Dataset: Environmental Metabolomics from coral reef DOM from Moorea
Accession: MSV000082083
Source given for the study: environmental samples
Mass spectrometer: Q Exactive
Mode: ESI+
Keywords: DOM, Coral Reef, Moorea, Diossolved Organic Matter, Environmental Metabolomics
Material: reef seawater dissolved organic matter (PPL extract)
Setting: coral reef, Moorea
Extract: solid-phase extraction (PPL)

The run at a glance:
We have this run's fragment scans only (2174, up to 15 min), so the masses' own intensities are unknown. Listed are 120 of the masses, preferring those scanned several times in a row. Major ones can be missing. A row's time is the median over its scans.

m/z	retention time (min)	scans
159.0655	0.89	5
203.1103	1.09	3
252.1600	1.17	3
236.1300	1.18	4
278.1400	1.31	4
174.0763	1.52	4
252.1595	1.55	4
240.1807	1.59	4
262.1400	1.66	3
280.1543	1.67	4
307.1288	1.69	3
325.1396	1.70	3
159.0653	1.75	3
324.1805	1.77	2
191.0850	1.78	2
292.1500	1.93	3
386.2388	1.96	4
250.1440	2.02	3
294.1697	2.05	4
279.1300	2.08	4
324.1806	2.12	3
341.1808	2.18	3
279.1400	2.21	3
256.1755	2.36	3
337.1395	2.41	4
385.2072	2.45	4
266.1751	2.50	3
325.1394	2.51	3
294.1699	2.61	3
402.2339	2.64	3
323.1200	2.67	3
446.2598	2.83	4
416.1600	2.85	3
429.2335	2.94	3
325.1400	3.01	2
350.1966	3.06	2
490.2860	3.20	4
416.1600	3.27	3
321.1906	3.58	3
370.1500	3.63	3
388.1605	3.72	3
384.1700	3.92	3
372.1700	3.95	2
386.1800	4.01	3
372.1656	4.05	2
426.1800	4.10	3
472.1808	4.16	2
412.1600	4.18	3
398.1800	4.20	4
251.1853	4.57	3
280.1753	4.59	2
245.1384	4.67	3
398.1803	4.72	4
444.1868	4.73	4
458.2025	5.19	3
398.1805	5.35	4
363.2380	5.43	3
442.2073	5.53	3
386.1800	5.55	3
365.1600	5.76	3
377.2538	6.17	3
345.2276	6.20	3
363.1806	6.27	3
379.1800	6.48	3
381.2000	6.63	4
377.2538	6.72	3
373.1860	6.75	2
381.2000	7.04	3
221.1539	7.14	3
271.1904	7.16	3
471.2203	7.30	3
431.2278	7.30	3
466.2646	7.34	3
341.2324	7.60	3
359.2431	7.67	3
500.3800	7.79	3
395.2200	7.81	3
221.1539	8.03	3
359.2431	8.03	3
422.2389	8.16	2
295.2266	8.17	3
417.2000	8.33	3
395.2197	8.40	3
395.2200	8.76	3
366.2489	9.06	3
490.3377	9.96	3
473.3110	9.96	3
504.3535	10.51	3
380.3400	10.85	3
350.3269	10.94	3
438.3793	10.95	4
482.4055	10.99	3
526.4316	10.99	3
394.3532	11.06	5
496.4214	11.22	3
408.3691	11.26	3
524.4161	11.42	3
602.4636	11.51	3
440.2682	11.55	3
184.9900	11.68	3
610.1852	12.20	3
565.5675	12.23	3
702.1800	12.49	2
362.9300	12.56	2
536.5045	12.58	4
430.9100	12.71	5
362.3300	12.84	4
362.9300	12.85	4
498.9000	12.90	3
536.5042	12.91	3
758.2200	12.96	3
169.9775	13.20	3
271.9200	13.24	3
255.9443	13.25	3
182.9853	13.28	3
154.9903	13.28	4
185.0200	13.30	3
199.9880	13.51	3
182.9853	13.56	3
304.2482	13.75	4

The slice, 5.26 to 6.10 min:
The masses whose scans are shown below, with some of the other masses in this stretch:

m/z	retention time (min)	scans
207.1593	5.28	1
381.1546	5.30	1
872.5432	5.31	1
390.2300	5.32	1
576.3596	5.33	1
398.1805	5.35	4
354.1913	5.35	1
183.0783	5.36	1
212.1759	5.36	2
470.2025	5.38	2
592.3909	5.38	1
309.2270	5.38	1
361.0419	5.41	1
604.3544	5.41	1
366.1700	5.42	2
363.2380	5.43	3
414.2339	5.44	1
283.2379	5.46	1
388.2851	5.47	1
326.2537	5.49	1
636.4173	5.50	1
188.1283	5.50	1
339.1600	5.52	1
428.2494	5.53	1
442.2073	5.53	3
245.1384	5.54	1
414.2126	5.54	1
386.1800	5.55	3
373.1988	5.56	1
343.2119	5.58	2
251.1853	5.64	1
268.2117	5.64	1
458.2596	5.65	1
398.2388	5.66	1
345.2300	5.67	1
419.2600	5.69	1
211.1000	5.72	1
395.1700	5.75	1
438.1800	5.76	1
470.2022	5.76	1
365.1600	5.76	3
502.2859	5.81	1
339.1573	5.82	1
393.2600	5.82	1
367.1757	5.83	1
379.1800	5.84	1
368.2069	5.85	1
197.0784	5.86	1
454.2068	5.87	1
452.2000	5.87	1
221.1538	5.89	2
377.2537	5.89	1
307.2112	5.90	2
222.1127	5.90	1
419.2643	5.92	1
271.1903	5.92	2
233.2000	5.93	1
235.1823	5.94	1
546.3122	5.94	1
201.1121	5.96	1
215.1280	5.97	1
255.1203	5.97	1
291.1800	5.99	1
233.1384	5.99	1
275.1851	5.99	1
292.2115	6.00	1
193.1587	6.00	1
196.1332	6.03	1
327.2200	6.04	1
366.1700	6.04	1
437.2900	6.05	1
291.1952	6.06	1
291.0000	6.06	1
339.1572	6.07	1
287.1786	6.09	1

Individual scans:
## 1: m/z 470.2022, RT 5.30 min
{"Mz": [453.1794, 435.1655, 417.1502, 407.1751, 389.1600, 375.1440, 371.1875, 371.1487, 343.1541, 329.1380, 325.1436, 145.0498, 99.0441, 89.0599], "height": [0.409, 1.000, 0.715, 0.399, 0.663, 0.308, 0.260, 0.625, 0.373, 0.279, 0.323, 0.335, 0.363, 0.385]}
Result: The ion is C22H32NO10+. Confidence 0.99.
Peak assignments: 435.1655: C22H27O9+ (H2O + NH3 lost); 389.1600: C21H25O7+; 375.1440: C20H23O7+; 371.1487: C21H23O6+; 343.1541: C20H23O5+; 329.1380: C19H21O5+; 325.1436: C20H21O4+; 145.0498: C6H9O4+; 99.0441: C5H7O2+; 89.0599: C4H9O2+

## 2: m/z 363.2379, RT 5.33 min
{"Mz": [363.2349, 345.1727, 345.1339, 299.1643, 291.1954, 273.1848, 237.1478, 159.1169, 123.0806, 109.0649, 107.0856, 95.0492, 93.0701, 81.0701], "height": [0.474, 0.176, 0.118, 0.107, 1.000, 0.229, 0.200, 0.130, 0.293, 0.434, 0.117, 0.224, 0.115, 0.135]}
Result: C18H35O7+; most likely C18H34O7 as [M+H]+. No structure assigned. Confidence 0.78.
Peak assignments: 363.2349: C18H35O7+ (precursor); 291.1954: C18H27O3+; 273.1848: C18H25O2+; 159.1169: C12H15+; 123.0806: C8H11O+; 109.0649: C7H9O+; 107.0856: C8H11+; 95.0492: C6H7O+; 93.0701: C7H9+; 81.0701: C6H9+

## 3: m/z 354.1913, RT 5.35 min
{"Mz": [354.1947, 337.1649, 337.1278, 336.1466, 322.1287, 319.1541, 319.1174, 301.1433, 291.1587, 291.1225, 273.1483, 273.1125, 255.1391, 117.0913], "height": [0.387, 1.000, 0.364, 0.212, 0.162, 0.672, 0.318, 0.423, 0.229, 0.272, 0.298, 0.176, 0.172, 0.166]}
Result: The ion is C18H28NO6+. Confidence 1.00.
Peak assignments: 354.1947: C18H28NO6+ (precursor); 337.1649: C18H25O6+ (NH3 lost); 319.1541: C18H23O5+ (H2O + NH3 lost); 301.1433: C18H21O4+ (2 H2O + NH3 lost); 291.1587: C17H23O4+ (CH5NO2 lost); 291.1225: C16H19O5+; 273.1483: C17H21O3+; 273.1125: C16H17O4+; 255.1391: C17H19O2+; 117.0913: C6H13O2+

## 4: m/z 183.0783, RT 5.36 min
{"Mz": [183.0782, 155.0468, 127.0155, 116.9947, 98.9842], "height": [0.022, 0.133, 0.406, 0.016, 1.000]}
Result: [M+H]+ of C6H15O4P: Triethyl phosphate, CCOP(=O)(OCC)OCC. Confidence 0.98. Class: Organic phosphoric acids and derivatives.
Peak assignments: 183.0782: C6H16O4P+ (precursor); 155.0468: C4H12O4P+ (C2H4 lost); 127.0155: C2H8O4P+ (C4H8 lost); 98.9842: H4O4P+ (C6H12 lost)
Ranked candidates for C6H15O4P [M+H]+: Triethyl phosphate, CCOP(=O)(OCC)OCC, p=0.98; not listed, p=0.02

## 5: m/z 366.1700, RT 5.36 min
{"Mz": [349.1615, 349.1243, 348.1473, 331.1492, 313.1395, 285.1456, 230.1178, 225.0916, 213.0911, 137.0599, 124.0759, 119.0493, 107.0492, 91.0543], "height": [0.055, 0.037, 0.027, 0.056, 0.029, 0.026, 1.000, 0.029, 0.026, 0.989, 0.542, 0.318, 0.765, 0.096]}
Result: The ion is C22H24NO4+. Confidence 0.98.
Peak assignments: 230.1178: C14H16NO2+; 137.0599: C8H9O2+; 124.0759: C7H10NO+; 119.0493: C8H7O+; 107.0492: C7H7O+; 91.0543: C7H7+

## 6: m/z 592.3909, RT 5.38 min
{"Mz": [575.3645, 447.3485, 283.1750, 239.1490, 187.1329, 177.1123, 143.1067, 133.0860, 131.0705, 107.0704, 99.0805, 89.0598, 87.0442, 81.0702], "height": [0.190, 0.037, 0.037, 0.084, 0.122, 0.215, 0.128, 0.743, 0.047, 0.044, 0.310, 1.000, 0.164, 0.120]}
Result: C26H58NO13+; most likely C26H54O13 as [M+NH4]+. No structure assigned. Confidence 0.99. Class: Organooxygen compounds.
Peak assignments: 575.3645: C26H55O13+ (NH3 lost); 239.1490: C10H23O6+; 187.1329: C10H19O3+; 177.1123: C8H17O4+; 143.1067: C8H15O2+; 133.0860: C6H13O3+; 131.0705: C6H11O3+; 107.0704: C4H11O3+; 99.0805: C6H11O+; 89.0598: C4H9O2+; 87.0442: C4H7O2+; 81.0702: C6H9+

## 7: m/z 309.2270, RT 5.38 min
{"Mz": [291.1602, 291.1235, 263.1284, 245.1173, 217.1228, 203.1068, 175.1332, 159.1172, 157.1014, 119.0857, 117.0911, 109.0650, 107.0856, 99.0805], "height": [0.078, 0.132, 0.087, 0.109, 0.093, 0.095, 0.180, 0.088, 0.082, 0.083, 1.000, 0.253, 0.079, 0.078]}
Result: C15H33O6+; most likely C15H32O6 as [M+H]+. No structure assigned. Confidence 0.96.
Peak assignments: 175.1332: C9H19O3+; 159.1172: C12H15+; 157.1014: C12H13+; 119.0857: C9H11+; 117.0911: C6H13O2+; 109.0650: C7H9O+; 107.0856: C8H11+; 99.0805: C6H11O+

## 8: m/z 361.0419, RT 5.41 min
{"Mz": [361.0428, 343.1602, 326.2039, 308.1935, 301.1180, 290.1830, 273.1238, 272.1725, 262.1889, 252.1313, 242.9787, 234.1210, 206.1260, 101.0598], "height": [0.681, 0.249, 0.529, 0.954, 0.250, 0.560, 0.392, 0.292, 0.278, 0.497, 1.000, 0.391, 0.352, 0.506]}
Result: Low-mass fragments fit 101.0598 C5H9O2+.

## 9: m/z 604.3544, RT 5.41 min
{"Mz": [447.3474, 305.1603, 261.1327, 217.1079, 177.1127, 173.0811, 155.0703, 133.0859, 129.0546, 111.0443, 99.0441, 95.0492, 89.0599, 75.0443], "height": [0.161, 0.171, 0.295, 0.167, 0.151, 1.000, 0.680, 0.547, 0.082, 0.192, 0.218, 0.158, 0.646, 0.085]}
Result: [M+NH4]+ of C26H50O14; a weak lead is O=C(O)CCCCC(=O)OCCOCCOCCOCCOCCOCCOCCOCCOCCOCCO or something close to it. Confidence 0.50.
Peak assignments: 305.1603: C14H25O7+; 261.1327: C12H21O6+; 217.1079: C10H17O5+; 177.1127: C8H17O4+; 173.0811: C8H13O4+; 155.0703: C8H11O3+; 133.0859: C6H13O3+; 129.0546: C6H9O3+; 111.0443: C6H7O2+; 99.0441: C5H7O2+; 95.0492: C6H7O+; 89.0599: C4H9O2+; 75.0443: C3H7O2+
Ranked candidates for C26H50O14 [M+NH4]+: O=C(O)CCCCC(=O)OCCOCCOCCOCCOCCOCCOCCOCCOCCOCCO, p=0.43; not listed, p=0.57

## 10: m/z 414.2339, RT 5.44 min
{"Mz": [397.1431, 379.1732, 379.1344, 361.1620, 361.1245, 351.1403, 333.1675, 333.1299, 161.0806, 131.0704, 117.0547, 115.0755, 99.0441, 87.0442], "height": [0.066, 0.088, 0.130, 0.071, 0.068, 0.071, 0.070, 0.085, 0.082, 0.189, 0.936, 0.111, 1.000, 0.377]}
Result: C17H36NO10+; most likely C17H32O10 as [M+NH4]+. No structure assigned. Confidence 0.93. Class: Carboxylic acids and derivatives.
Peak assignments: 161.0806: C7H13O4+; 131.0704: C6H11O3+; 117.0547: C5H9O3+; 115.0755: C6H11O2+; 99.0441: C5H7O2+; 87.0442: C4H7O2+
Ranked candidates for C17H32O10 [M+NH4]+: COC(=O)CCOCCOCCOCCOCCOCCOCCC(=O)O, p=0.22; COC(=O)CCOCCOCCOCCOCCOCCOCC(=O)OC, p=0.10; not listed, p=0.68

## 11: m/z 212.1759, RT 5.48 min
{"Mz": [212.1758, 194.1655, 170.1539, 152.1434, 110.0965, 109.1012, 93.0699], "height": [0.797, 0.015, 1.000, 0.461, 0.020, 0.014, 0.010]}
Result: C11H22N3O+; most likely C11H21N3O as [M+H]+. No structure assigned. Confidence 0.82.
Peak assignments: 212.1758: C11H22N3O+ (precursor); 170.1539: C10H20NO+ (CH2N2 lost); 152.1434: C10H18N+ (CH4N2O lost)

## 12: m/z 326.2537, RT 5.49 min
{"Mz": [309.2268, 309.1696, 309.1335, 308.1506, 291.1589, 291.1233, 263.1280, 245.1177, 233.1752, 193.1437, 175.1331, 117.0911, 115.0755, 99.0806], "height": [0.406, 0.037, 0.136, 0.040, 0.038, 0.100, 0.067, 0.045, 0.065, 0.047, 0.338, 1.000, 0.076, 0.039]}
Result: C15H36NO6+; most likely C15H32O6 as [M+NH4]+. No structure assigned. Confidence 0.99.
Peak assignments: 309.2268: C15H33O6+ (NH3 lost); 233.1752: C12H25O4+; 193.1437: C9H21O4+; 175.1331: C9H19O3+; 117.0911: C6H13O2+; 115.0755: C6H11O2+

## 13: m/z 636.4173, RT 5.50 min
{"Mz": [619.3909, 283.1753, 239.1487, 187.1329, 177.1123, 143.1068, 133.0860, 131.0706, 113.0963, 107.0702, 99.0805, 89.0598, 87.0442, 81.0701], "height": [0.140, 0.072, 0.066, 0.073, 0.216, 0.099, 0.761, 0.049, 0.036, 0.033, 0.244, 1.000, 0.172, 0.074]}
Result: C28H62NO14+; most likely C28H58O14 as [M+NH4]+. No structure assigned. Confidence 0.99.
Peak assignments: 619.3909: C28H59O14+ (NH3 lost); 283.1753: C12H27O7+; 239.1487: C10H23O6+; 187.1329: C10H19O3+; 177.1123: C8H17O4+; 143.1068: C8H15O2+; 133.0860: C6H13O3+; 131.0706: C6H11O3+; 99.0805: C6H11O+; 89.0598: C4H9O2+; 87.0442: C4H7O2+; 81.0701: C6H9+

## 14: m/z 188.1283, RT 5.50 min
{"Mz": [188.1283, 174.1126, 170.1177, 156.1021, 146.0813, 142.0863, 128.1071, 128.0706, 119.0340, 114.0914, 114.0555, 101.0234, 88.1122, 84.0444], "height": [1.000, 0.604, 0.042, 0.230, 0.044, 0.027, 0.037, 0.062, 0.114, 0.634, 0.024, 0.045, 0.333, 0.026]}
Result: C9H18NO3+; most likely C9H17NO3 as [M+H]+. No structure assigned. Confidence 0.93.
Peak assignments: 188.1283: C9H18NO3+ (precursor); 174.1126: C8H16NO3+ (CH2 lost); 170.1177: C9H16NO2+ (H2O lost); 156.1021: C8H14NO2+ (CH4O lost); 146.0813: C6H12NO3+ (C3H6 lost); 142.0863: C7H12NO2+ (C2H6O lost); 128.1071: C7H14NO+ (C2H4O2 lost); 128.0706: C6H10NO2+ (C3H8O lost); 114.0914: C6H12NO+ (C3H6O2 lost); 101.0234: C4H5O3+ (C5H13N lost); 88.1122: C5H14N+; 84.0444: C4H6NO+
Ranked candidates for C9H17NO3 [M+H]+: methyl 3-(3-methylbutylamino)-3-oxopropanoate, COC(=O)CC(=O)NCCC(C)C, p=0.11; not listed, p=0.89

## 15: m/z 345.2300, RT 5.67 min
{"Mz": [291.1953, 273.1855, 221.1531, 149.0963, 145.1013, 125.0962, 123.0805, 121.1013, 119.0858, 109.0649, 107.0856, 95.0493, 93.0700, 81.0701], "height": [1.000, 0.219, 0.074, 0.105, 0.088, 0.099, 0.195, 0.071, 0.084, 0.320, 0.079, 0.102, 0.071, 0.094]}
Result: Low-mass fragments fit 145.1013 C11H13+, 125.0962 C8H13O+, 123.0805 C8H11O+, 121.1013 C9H13+, 119.0858 C9H11+, 109.0649 C7H9O+, 107.0856 C8H11+, 95.0493 C6H7O+, 93.0700 C7H9+, 81.0701 C6H9+.

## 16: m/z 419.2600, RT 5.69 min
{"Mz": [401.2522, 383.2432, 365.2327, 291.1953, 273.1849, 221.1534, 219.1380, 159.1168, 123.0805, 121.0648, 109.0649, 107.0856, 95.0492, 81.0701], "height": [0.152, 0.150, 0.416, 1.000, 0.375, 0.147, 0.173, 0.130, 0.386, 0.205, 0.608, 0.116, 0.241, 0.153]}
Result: Low-mass fragments fit 159.1168 C12H15+, 123.0805 C8H11O+, 121.0648 C8H9O+, 109.0649 C7H9O+, 107.0856 C8H11+, 95.0492 C6H7O+, 81.0701 C6H9+.

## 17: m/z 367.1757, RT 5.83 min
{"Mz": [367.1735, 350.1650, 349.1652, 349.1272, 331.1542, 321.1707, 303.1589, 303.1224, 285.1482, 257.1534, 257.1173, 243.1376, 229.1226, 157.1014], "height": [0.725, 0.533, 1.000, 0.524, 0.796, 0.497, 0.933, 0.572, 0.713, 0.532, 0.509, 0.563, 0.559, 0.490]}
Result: The ion is C19H27O7+. Confidence 1.00.
Peak assignments: 367.1735: C19H27O7+ (precursor); 349.1652: C19H25O6+ (H2O lost); 331.1542: C19H23O5+ (2 H2O lost); 321.1707: C18H25O5+ (CH2O2 lost); 303.1589: C18H23O4+ (CH2O2 + H2O lost); 303.1224: C17H19O5+; 285.1482: C18H21O3+; 257.1534: C17H21O2+; 257.1173: C16H17O3+; 243.1376: C16H19O2+; 229.1226: C15H17O2+; 157.1014: C12H13+

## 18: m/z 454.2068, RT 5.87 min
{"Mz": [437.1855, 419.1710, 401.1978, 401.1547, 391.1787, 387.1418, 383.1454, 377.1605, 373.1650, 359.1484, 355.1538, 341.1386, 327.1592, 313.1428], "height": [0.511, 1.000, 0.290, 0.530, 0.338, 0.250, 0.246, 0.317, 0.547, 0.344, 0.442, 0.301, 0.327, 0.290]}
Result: C22H32NO9+; most likely C22H28O9 as [M+NH4]+. No structure assigned. Confidence 0.95.
Peak assignments: 419.1710: C22H27O8+ (H2O + NH3 lost); 377.1605: C20H25O7+ (C2H7NO2 lost); 373.1650: C21H25O6+; 359.1484: C20H23O6+; 355.1538: C21H23O5+; 341.1386: C20H21O5+; 327.1592: C20H23O4+; 313.1428: C19H21O4+

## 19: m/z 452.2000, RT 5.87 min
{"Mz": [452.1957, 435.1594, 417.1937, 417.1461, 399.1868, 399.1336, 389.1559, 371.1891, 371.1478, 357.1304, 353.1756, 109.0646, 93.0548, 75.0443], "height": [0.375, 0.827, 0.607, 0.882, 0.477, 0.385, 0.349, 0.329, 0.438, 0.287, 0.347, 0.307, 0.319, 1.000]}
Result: Low-mass fragments fit 109.0646 C7H9O+, 93.0548 C3H9O3+, 75.0443 C3H7O2+.

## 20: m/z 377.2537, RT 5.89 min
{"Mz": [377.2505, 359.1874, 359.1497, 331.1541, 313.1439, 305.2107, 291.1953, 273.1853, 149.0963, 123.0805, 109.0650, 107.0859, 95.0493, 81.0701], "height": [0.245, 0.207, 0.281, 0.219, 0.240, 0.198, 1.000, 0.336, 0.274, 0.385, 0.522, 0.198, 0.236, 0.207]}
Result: C19H37O7+; most likely C19H36O7 as [M+H]+. No structure assigned. A better scan would help confirm this. Confidence 0.89.
Peak assignments: 377.2505: C19H37O7+ (precursor); 305.2107: C19H29O3+; 291.1953: C18H27O3+; 273.1853: C18H25O2+; 149.0963: C10H13O+; 123.0805: C8H11O+; 109.0650: C7H9O+; 107.0859: C8H11+; 95.0493: C6H7O+; 81.0701: C6H9+

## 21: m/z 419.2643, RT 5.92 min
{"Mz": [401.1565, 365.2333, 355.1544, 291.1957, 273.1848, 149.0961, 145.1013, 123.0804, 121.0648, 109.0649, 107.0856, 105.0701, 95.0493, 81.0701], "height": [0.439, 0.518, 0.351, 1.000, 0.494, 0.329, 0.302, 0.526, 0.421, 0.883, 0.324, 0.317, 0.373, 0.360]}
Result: C21H39O8+; most likely C21H38O8 as [M+H]+. No structure assigned. Confidence 0.93.
Peak assignments: 365.2333: C21H33O5+ (3 H2O lost); 291.1957: C18H27O3+; 273.1848: C18H25O2+; 149.0961: C10H13O+; 145.1013: C11H13+; 123.0804: C8H11O+; 121.0648: C8H9O+; 109.0649: C7H9O+; 107.0856: C8H11+; 105.0701: C8H9+; 95.0493: C6H7O+; 81.0701: C6H9+

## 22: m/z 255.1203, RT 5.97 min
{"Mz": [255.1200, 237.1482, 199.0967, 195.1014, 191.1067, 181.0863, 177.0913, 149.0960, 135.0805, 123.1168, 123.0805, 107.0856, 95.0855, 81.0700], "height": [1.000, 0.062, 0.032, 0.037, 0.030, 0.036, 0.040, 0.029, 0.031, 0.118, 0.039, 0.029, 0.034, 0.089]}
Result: The ion is C11H20NaO5+. This ion alone may not settle the call. Confidence 0.91.
Peak assignments: 255.1200: C11H20NaO5+ (precursor); 199.0967: C10H15O4+; 195.1014: C11H15O3+; 181.0863: C10H13O3+; 177.0913: C11H13O2+; 149.0960: C10H13O+; 135.0805: C9H11O+; 123.1168: C9H15+; 123.0805: C8H11O+; 107.0856: C8H11+; 95.0855: C7H11+; 81.0700: C6H9+

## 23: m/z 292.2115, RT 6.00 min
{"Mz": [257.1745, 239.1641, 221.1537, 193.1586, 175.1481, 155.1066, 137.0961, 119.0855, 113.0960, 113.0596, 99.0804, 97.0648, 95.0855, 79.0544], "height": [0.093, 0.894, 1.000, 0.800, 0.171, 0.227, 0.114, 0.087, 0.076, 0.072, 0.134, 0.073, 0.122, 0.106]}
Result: C14H30NO5+; most likely C14H26O5 as [M+NH4]+. No structure assigned. Confidence 0.99.
Peak assignments: 257.1745: C14H25O4+ (H2O + NH3 lost); 239.1641: C14H23O3+ (2 H2O + NH3 lost); 221.1537: C14H21O2+; 193.1586: C13H21O+; 175.1481: C13H19+; 155.1066: C9H15O2+; 137.0961: C9H13O+; 119.0855: C9H11+; 113.0960: C7H13O+; 113.0596: C6H9O2+; 99.0804: C6H11O+; 97.0648: C6H9O+; 95.0855: C7H11+; 79.0544: C6H7+

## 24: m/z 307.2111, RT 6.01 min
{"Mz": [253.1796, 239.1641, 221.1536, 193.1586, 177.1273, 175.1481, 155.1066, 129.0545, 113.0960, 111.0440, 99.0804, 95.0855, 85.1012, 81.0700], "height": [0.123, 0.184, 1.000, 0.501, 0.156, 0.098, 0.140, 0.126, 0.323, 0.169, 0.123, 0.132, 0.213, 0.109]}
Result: Ion formula probably C15H31O6+. This ion alone may not settle the call. Confidence 0.75.
Peak assignments: 253.1796: C15H25O3+ (3 H2O lost); 239.1641: C14H23O3+; 221.1536: C14H21O2+; 193.1586: C13H21O+; 177.1273: C12H17O+; 175.1481: C13H19+; 155.1066: C9H15O2+; 129.0545: C6H9O3+; 113.0960: C7H13O+; 111.0440: C6H7O2+; 99.0804: C6H11O+; 95.0855: C7H11+; 85.1012: C6H13+; 81.0700: C6H9+

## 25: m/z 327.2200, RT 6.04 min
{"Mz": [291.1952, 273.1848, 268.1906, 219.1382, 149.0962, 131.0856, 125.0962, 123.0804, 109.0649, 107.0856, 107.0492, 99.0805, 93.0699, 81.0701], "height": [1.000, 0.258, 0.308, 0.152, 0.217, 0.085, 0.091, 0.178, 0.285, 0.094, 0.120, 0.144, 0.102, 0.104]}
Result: Low-mass fragments fit 149.0962 C10H13O+, 125.0962 C8H13O+, 123.0804 C8H11O+, 109.0649 C7H9O+, 107.0856 C8H11+, 107.0492 C7H7O+, 99.0805 C6H11O+, 93.0699 C7H9+, 81.0701 C6H9+.

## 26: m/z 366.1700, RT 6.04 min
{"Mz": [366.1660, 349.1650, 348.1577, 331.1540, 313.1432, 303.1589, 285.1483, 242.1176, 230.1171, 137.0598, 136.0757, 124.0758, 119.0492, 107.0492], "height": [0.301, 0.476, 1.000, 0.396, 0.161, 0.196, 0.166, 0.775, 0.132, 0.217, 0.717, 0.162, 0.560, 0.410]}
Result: The ion is C22H24NO4+. Confidence 1.00.
Peak assignments: 366.1660: C22H24NO4+ (precursor); 313.1432: C19H21O4+ (C3H3N lost); 285.1483: C18H21O3+ (C4H3NO lost); 242.1176: C15H16NO2+; 230.1171: C14H16NO2+; 137.0598: C8H9O2+; 136.0757: C8H10NO+; 124.0758: C7H10NO+; 119.0492: C8H7O+; 107.0492: C7H7O+

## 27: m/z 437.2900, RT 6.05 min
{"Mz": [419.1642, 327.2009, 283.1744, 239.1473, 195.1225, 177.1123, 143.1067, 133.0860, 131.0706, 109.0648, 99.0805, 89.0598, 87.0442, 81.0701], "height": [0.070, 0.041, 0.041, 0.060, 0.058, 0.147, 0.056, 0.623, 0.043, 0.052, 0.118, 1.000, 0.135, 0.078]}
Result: Ion formula probably C25H41O6+. A better scan would help confirm this. Confidence 0.89.
Peak assignments: 195.1225: C8H19O5+; 143.1067: C8H15O2+; 131.0706: C6H11O3+; 109.0648: C7H9O+; 99.0805: C6H11O+; 87.0442: C4H7O2+; 81.0701: C6H9+

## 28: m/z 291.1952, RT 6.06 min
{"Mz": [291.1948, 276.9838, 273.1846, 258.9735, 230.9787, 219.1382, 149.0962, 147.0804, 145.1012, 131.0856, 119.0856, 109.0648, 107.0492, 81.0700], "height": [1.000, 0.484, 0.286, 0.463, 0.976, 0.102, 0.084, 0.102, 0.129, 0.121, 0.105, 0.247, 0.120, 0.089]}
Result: The ion is C18H27O3+.

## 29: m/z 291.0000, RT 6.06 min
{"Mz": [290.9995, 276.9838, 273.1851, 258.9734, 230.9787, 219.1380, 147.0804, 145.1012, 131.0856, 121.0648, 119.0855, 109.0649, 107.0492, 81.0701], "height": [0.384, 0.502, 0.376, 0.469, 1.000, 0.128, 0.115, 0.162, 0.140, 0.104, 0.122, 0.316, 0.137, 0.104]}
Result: Losses from the precursor: CH4O to 258.9734, C2H4O2 to 230.9787. Low-mass fragments fit 81.0701 C6H9+.

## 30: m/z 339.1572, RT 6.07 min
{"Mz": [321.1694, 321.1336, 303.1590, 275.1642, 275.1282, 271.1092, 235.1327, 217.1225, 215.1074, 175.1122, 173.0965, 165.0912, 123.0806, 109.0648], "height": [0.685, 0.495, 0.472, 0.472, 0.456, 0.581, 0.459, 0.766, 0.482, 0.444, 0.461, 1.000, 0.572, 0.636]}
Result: Ion formula probably C19H24NaO4+. This ion alone may not settle the call. Confidence 0.51.
Peak assignments: 303.1590: C18H23O4+ (CHNa lost); 275.1642: C17H23O3+ (C2HNaO lost); 275.1282: C16H19O4+ (C3H5Na lost); 235.1327: C14H19O3+; 217.1225: C14H17O2+; 215.1074: C14H15O2+; 175.1122: C12H15O+; 173.0965: C12H13O+; 165.0912: C10H13O2+; 123.0806: C8H11O+; 109.0648: C7H9O+

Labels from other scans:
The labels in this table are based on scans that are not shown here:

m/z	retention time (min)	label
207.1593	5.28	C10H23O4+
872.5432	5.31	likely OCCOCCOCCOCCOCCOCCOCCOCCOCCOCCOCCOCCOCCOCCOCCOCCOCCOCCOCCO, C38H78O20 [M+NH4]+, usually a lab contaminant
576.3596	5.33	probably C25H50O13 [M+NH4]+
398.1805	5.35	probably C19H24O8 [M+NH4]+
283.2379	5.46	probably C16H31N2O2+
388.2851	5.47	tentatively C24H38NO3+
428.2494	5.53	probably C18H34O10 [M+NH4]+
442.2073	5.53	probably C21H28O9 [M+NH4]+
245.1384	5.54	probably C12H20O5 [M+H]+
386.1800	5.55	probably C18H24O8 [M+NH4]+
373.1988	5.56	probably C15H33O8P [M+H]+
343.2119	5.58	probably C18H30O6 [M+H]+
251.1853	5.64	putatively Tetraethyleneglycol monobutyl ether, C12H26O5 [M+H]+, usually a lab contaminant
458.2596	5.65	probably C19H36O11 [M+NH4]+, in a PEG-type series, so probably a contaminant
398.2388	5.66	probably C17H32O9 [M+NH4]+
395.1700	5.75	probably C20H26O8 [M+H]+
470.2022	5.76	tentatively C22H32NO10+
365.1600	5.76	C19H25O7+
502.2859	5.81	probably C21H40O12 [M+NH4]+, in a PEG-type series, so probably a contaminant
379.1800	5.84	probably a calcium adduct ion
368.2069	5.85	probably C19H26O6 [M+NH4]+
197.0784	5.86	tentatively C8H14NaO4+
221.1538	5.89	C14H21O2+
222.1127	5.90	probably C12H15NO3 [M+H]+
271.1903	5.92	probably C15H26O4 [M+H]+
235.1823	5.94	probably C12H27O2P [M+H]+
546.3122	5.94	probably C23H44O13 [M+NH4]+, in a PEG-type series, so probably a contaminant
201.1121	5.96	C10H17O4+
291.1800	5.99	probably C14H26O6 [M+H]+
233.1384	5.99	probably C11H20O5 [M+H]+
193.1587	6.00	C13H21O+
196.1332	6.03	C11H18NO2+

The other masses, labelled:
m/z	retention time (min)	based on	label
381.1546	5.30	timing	probably [M+H]+ of the molecule that gives 398.1805 (C19H24O8)
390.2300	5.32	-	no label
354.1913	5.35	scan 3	C18H28NO6+
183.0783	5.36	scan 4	Triethyl phosphate, C6H15O4P [M+H]+, usually a lab contaminant
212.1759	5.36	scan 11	probably C11H21N3O [M+H]+
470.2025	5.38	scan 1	C22H32NO10+
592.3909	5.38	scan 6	probably C26H54O13 [M+NH4]+, in a PEG-type series, so probably a contaminant
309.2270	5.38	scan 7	probably C15H32O6 [M+H]+
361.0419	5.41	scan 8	no label
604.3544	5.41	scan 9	tentatively O=C(O)CCCCC(=O)OCCOCCOCCOCCOCCOCCOCCOCCOCCOCCO or an isomer, C26H50O14 [M+NH4]+, usually a lab contaminant
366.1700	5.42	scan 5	C22H24NO4+
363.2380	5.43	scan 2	probably C18H34O7 [M+H]+
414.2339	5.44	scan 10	probably C17H32O10 [M+NH4]+, in a PEG-type series, so probably a contaminant
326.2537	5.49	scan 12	probably C15H32O6 [M+NH4]+
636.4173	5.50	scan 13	probably C28H58O14 [M+NH4]+, in a PEG-type series, so probably a contaminant
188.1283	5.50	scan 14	probably C9H17NO3 [M+H]+
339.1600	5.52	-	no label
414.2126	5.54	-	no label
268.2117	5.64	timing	probably [M+NH4]+ of the molecule that gives 251.1853 (putatively Tetraethyleneglycol monobutyl ether), usually a lab contaminant
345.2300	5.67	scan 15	no label
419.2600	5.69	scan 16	no label
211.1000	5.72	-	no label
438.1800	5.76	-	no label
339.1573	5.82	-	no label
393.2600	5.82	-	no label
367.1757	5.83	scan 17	C19H27O7+
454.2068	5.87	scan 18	probably C22H28O9 [M+NH4]+
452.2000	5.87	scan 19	no label
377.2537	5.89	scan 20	probably C19H36O7 [M+H]+
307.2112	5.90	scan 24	tentatively C15H31O6+
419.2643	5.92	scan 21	probably C21H38O8 [M+H]+
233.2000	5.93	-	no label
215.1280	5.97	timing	probably [M+H-H2O]+ of the molecule that gives 233.1384 (C11H20O5)
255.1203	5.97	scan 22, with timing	probably [M+Na]+ of the molecule that gives 233.1384 (C11H20O5)
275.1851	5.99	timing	probably [M+H]+ of the molecule that gives 292.2115 (C14H26O5)
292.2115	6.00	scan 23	probably C14H26O5 [M+NH4]+
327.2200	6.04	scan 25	no label
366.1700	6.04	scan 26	C22H24NO4+
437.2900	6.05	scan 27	tentatively C25H41O6+
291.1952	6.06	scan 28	probably C18H27O3+
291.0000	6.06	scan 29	no label
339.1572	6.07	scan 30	tentatively C19H24NaO4+
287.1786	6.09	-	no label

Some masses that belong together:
- At 5.35 min, 2 masses probably come from one molecule, C19H24O8: 398.1805 [M+NH4]+ and 381.1546 [M+H]+.
- At 5.64 min, 2 masses probably come from one molecule, putatively Tetraethyleneglycol monobutyl ether (C12H26O5), usually a lab contaminant: 251.1853 [M+H]+ and 268.2117 [M+NH4]+.
- At 5.99 min, 3 masses probably come from one molecule, C11H20O5: 233.1384 [M+H]+, 255.1203 [M+Na]+ and 215.1280 [M+H-H2O]+.
- At 6.00 min, 2 masses probably come from one molecule, C14H26O5: 292.2115 [M+NH4]+ and 275.1851 [M+H]+.